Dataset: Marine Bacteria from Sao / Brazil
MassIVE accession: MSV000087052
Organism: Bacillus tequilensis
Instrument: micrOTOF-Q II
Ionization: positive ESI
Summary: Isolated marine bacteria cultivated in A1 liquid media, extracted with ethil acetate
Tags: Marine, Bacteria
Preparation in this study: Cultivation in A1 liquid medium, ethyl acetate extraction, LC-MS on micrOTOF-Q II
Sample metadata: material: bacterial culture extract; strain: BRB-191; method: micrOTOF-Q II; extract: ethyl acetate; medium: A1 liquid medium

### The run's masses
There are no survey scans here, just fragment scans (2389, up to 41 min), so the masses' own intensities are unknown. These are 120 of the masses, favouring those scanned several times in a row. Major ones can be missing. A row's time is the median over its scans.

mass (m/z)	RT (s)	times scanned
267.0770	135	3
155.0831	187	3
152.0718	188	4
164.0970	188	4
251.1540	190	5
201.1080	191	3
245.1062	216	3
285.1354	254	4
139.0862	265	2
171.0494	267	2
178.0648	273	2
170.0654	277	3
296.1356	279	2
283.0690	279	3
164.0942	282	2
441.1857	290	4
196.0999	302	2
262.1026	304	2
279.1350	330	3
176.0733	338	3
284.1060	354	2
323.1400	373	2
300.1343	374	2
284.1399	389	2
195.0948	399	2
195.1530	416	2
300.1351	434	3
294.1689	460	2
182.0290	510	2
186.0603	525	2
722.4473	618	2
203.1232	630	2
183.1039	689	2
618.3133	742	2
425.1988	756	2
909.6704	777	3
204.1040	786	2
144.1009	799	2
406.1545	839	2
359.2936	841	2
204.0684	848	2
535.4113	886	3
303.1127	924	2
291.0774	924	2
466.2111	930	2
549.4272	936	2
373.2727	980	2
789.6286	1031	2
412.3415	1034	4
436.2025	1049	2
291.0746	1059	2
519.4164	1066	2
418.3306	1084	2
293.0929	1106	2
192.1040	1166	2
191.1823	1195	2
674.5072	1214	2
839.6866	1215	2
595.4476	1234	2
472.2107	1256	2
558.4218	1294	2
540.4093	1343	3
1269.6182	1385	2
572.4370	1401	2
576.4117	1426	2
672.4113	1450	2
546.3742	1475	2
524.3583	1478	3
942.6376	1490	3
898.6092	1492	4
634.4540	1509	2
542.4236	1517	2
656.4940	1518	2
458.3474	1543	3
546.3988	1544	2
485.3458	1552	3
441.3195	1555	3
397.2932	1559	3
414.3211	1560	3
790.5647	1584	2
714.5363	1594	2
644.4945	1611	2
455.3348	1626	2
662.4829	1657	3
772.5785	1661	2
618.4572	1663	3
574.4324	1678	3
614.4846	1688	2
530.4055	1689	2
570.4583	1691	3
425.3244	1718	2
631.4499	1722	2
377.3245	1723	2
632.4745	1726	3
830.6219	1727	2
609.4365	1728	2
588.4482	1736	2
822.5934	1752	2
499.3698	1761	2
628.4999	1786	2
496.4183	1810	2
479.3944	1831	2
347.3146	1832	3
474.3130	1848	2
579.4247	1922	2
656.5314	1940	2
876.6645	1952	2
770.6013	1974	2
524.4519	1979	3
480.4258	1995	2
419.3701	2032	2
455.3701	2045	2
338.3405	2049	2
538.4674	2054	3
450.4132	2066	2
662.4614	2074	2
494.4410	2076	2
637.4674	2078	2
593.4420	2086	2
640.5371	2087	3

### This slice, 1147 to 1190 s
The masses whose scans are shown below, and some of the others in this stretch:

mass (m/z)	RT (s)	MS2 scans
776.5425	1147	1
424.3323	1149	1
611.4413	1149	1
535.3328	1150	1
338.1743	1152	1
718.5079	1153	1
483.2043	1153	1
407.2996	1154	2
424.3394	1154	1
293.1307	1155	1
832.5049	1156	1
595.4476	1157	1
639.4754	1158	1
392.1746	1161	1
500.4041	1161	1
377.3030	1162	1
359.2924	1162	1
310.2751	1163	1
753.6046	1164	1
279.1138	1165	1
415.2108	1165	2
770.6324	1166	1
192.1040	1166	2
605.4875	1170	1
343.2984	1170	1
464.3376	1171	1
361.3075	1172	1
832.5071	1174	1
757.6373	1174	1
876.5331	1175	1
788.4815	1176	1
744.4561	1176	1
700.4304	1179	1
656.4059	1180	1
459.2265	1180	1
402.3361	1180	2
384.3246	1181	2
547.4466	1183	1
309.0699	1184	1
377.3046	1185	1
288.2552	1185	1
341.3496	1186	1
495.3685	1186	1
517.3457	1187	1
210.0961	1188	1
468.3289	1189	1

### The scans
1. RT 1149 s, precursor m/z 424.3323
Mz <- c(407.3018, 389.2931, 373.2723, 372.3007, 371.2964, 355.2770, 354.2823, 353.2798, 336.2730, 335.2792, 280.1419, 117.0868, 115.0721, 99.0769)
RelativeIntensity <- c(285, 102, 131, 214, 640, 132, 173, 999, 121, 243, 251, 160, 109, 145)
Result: Losses from the precursor: NH3 to 407.3018, H2O + NH3 to 389.2931. Formula: undetermined. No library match.

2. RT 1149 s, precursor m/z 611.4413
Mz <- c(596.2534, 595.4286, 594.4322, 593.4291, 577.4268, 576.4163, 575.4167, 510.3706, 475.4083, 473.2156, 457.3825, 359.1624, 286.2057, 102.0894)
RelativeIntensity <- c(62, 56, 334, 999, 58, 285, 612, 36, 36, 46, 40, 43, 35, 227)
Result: Losses from the precursor: H2O to 593.4291, 2 H2O to 575.4167. Tentative composition C37H59N2O5+. Confidence 0.64.

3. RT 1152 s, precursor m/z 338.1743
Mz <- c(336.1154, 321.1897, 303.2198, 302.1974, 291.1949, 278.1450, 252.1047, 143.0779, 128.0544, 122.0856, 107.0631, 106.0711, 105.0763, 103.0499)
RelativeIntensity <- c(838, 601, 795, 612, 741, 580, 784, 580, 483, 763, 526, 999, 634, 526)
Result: Losses from the precursor: HCl to 302.1974. Formula: undetermined. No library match.

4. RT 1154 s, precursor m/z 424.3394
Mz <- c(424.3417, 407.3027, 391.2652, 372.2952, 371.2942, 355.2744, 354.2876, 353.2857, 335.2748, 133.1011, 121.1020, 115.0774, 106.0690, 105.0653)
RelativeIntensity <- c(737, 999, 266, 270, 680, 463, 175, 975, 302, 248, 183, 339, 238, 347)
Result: By mass alone: 133.1011 C10H13+, 121.1020 C9H13+. Formula: undetermined. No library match.

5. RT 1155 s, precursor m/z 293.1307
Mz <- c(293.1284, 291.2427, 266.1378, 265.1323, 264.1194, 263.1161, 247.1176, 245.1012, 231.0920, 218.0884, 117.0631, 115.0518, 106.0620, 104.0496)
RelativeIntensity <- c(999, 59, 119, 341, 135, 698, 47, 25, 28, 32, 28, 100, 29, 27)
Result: Losses from the precursor: CO to 265.1323. Tentative composition C18H17N2O2+. Confidence 0.69.

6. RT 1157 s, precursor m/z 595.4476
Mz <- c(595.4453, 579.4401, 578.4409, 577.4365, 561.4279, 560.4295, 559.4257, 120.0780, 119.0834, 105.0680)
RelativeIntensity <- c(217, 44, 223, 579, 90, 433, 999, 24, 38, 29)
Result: C37H59N2O4+; most likely C37H58N2O4 as [M+H]+. No structure assigned. Confidence 0.90. Likely class: Steroids and steroid derivatives.
Structure candidates for C37H58N2O4 [M+H]+, most likely first:
  14% CC(CCC(=O)NCCCCCNC(=O)Cc1ccccc1)C1CCC2C3CCC4CC(O)CCC4(C)C3CC(O)C12C (in silico)
  86% other

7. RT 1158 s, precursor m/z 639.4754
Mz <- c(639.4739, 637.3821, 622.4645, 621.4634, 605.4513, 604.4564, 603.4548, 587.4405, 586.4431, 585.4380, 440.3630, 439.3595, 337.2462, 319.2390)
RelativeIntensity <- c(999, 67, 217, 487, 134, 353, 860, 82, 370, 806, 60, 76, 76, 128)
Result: Losses from the precursor: H2O to 621.4634, 2 H2O to 603.4548, 3 H2O to 585.4380. Tentative composition C39H63N2O5+. Confidence 0.60.

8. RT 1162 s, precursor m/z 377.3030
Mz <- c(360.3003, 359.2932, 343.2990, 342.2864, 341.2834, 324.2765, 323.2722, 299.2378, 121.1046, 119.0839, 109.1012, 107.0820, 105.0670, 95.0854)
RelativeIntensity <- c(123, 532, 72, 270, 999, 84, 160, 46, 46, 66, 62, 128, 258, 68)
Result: Composition C24H41O3+; not identified further. Confidence 0.96.

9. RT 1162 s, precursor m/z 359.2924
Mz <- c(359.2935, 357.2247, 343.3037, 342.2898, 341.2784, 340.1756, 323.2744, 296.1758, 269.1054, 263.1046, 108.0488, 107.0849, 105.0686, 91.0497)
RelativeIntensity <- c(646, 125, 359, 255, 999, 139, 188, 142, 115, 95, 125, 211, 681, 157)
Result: Losses from the precursor: H2O to 341.2784. Tentative composition C24H39O2+. This ion alone may not settle the call.

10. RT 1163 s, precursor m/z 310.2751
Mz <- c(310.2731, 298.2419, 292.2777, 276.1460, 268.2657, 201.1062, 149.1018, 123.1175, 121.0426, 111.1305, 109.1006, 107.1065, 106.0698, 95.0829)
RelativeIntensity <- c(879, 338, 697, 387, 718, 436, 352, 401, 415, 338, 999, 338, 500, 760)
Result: Tentative composition C19H36NO2+. Some main peaks are unassigned, so the spectrum may be mixed.

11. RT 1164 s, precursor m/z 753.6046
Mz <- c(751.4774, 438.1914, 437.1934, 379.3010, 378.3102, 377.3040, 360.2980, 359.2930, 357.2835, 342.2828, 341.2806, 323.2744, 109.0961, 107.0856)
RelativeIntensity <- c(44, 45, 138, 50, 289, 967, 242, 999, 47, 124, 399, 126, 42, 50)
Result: Tentative composition C48H81O6+. Confidence 0.86.

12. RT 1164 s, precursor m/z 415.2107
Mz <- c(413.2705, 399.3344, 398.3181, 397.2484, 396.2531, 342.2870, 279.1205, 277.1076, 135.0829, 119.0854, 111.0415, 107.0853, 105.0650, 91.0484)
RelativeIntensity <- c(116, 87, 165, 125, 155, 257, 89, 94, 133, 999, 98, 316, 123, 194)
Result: Tentative composition C24H31O6+. Confidence 0.83.

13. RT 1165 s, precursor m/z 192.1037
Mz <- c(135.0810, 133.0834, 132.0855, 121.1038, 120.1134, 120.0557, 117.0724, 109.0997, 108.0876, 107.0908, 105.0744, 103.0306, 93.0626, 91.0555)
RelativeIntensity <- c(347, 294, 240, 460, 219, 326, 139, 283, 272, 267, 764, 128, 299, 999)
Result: Losses from the precursor: C2H5NO2 to 117.0724. By mass alone: 120.1134 C4H14N3O+. Formula: undetermined. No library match.

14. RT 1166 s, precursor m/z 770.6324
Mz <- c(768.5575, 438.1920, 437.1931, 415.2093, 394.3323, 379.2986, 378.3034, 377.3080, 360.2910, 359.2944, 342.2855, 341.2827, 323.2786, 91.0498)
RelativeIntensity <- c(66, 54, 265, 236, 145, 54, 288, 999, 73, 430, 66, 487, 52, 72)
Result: Composition C48H84NO6+; not identified further. This ion alone may not settle the call. Confidence 0.93.

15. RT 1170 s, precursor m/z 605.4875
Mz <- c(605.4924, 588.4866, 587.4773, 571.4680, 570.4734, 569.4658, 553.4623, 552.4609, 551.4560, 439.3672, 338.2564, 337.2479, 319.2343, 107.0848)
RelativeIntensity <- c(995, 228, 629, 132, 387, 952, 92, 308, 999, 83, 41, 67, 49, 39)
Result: Losses from the precursor: H2O to 587.4773, 2 H2O to 569.4658, 3 H2O to 551.4560. C36H65N2O5+; most likely C36H64N2O5 as [M+H]+. No structure assigned. Confidence 0.84. Likely class: Steroids and steroid derivatives.

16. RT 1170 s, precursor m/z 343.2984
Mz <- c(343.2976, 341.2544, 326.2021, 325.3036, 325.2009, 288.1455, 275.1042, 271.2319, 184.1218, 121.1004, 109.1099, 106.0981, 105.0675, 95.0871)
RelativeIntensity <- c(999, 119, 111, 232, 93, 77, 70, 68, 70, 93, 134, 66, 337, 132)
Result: By mass alone: 106.0981 C3H12N3O+. Formula: undetermined. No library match.

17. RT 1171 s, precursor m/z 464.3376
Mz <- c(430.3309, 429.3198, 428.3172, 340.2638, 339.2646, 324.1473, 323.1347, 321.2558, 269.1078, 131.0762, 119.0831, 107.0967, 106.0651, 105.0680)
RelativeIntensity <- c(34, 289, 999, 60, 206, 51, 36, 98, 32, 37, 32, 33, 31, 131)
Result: Losses from the precursor: 2 H2O to 428.3172. [M+H]+ of C27H45NO5; probably CC(CCC(=O)NCCC(=O)O)C1CCC2C3CCC4CC(O)CCC4(C)C3CC(O)C12C or a near isomer. Confidence 0.71. Likely class: Steroids and steroid derivatives.

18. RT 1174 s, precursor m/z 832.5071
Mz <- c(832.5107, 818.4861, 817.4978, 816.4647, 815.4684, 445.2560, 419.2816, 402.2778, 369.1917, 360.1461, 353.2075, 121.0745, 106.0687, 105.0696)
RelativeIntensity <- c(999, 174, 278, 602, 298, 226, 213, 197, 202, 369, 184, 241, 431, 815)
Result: By mass alone: 105.0696 C8H9+. Formula: undetermined. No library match.

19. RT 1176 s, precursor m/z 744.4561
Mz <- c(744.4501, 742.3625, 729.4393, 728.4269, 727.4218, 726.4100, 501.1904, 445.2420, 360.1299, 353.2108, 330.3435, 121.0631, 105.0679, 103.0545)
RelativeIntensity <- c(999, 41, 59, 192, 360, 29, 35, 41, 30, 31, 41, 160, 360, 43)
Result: Losses from the precursor: NH3 to 727.4218. Formula: undetermined. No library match.

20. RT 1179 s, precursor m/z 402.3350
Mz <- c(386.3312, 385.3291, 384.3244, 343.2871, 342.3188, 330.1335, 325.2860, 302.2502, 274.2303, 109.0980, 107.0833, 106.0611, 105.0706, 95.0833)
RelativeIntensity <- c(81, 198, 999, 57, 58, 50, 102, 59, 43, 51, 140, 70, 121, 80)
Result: Losses from the precursor: H2O to 384.3244. C26H44NO2+; most likely C26H43NO2 as [M+H]+. No structure assigned. Confidence 0.78.

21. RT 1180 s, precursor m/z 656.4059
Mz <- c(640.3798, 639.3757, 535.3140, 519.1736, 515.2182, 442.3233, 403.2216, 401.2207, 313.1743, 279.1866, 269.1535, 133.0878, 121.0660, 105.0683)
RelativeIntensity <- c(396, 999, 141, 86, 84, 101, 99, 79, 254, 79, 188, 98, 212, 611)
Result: Losses from the precursor: NH3 to 639.3757. Candidate ion formulas, none certain: C40H54N3O5+, score 0.26. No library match.

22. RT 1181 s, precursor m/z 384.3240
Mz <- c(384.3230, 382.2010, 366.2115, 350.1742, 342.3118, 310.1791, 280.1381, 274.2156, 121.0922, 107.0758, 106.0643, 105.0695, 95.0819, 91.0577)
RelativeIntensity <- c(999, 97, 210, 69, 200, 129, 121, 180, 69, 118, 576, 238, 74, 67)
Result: Losses from the precursor: C2H2O to 342.3118. Tentative composition C26H42NO+. This ion alone may not settle the call.

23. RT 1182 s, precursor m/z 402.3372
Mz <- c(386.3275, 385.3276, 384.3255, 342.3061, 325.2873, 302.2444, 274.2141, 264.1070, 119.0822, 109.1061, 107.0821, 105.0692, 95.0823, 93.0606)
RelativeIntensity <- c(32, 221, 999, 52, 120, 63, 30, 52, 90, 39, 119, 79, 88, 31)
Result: Losses from the precursor: H2O to 384.3255. C26H44NO2+; most likely C26H43NO2 as [M+H]+. No structure assigned. Confidence 0.74.

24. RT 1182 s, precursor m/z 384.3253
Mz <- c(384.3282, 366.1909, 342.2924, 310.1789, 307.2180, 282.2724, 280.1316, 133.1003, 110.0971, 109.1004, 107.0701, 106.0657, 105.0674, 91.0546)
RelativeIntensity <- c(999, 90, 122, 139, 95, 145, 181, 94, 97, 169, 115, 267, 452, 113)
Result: Composition C26H42NO+; not identified further. This ion alone may not settle the call.

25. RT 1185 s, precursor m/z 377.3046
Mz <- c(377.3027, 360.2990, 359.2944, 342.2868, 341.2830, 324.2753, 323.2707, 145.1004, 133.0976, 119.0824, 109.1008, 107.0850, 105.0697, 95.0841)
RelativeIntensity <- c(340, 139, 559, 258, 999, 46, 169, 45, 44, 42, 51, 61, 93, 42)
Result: Composition C24H41O3+; not identified further. Confidence 0.96.

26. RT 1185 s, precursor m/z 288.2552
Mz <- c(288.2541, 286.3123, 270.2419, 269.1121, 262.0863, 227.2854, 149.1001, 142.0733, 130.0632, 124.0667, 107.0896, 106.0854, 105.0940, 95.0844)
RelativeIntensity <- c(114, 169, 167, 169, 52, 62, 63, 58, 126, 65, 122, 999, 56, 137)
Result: Losses from the precursor: H2O to 270.2419. C16H34NO3+; most likely C16H33NO3 as [M+H]+. No structure assigned. Confidence 0.74.
Structure candidates for C16H33NO3 [M+H]+, most likely first:
  25% Lauryl diethanolamide, CCCCCCCCCCCC(=O)N(CCO)CCO
  75% other

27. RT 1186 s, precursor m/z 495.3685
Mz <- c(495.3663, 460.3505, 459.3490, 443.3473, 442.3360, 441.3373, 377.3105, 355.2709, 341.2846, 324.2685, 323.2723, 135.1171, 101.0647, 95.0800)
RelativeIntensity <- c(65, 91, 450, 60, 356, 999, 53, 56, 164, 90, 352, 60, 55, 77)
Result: Losses from the precursor: 3 H2O to 441.3373. By mass alone: 135.1171 C10H15+. Formula: undetermined. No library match.

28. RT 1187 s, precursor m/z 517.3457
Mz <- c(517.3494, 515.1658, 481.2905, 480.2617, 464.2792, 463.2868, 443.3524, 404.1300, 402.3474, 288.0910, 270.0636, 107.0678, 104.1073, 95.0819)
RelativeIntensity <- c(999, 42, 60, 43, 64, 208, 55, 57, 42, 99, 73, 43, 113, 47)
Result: By mass alone: 104.1073 C5H14NO+. Formula: undetermined. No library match.

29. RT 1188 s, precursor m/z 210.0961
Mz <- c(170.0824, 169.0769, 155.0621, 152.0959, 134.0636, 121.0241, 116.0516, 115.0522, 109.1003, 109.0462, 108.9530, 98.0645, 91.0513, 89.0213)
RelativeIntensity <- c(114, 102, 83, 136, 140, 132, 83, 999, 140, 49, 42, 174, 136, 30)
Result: Candidate ion formulas, none certain: C11H16NOS+, score 0.24. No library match.

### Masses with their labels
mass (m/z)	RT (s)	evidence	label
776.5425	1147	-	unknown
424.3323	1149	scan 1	unknown
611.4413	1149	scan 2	tentatively C37H59N2O5+
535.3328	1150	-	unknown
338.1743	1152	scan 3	unknown
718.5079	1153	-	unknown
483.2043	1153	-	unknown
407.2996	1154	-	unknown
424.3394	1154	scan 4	unknown
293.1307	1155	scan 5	tentatively C18H17N2O2+
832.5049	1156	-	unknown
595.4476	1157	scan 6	probably C37H58N2O4 [M+H]+
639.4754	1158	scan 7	tentatively C39H63N2O5+
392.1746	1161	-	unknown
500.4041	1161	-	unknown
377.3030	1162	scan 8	C24H41O3+
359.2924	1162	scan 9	tentatively C24H39O2+
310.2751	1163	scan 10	tentatively C19H36NO2+ (the spectrum may be mixed)
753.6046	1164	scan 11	tentatively C48H81O6+
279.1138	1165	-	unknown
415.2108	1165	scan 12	tentatively C24H31O6+
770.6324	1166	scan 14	probably C48H84NO6+
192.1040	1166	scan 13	unknown
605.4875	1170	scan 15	probably C36H64N2O5 [M+H]+
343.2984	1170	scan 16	unknown
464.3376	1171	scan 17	likely CC(CCC(=O)NCCC(=O)O)C1CCC2C3CCC4CC(O)CCC4(C)C3CC(O)C12C or an isomer, C27H45NO5 [M+H]+
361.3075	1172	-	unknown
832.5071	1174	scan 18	unknown
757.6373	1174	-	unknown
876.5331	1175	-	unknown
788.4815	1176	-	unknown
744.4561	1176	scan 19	unknown
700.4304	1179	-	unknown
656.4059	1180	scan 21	unknown
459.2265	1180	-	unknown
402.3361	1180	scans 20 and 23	probably C26H43NO2 [M+H]+
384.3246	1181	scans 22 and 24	tentatively C26H42NO+
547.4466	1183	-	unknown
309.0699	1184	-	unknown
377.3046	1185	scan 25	C24H41O3+
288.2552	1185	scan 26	probably C16H33NO3 [M+H]+
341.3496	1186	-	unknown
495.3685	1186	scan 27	unknown
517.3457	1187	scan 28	unknown
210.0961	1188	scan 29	unknown
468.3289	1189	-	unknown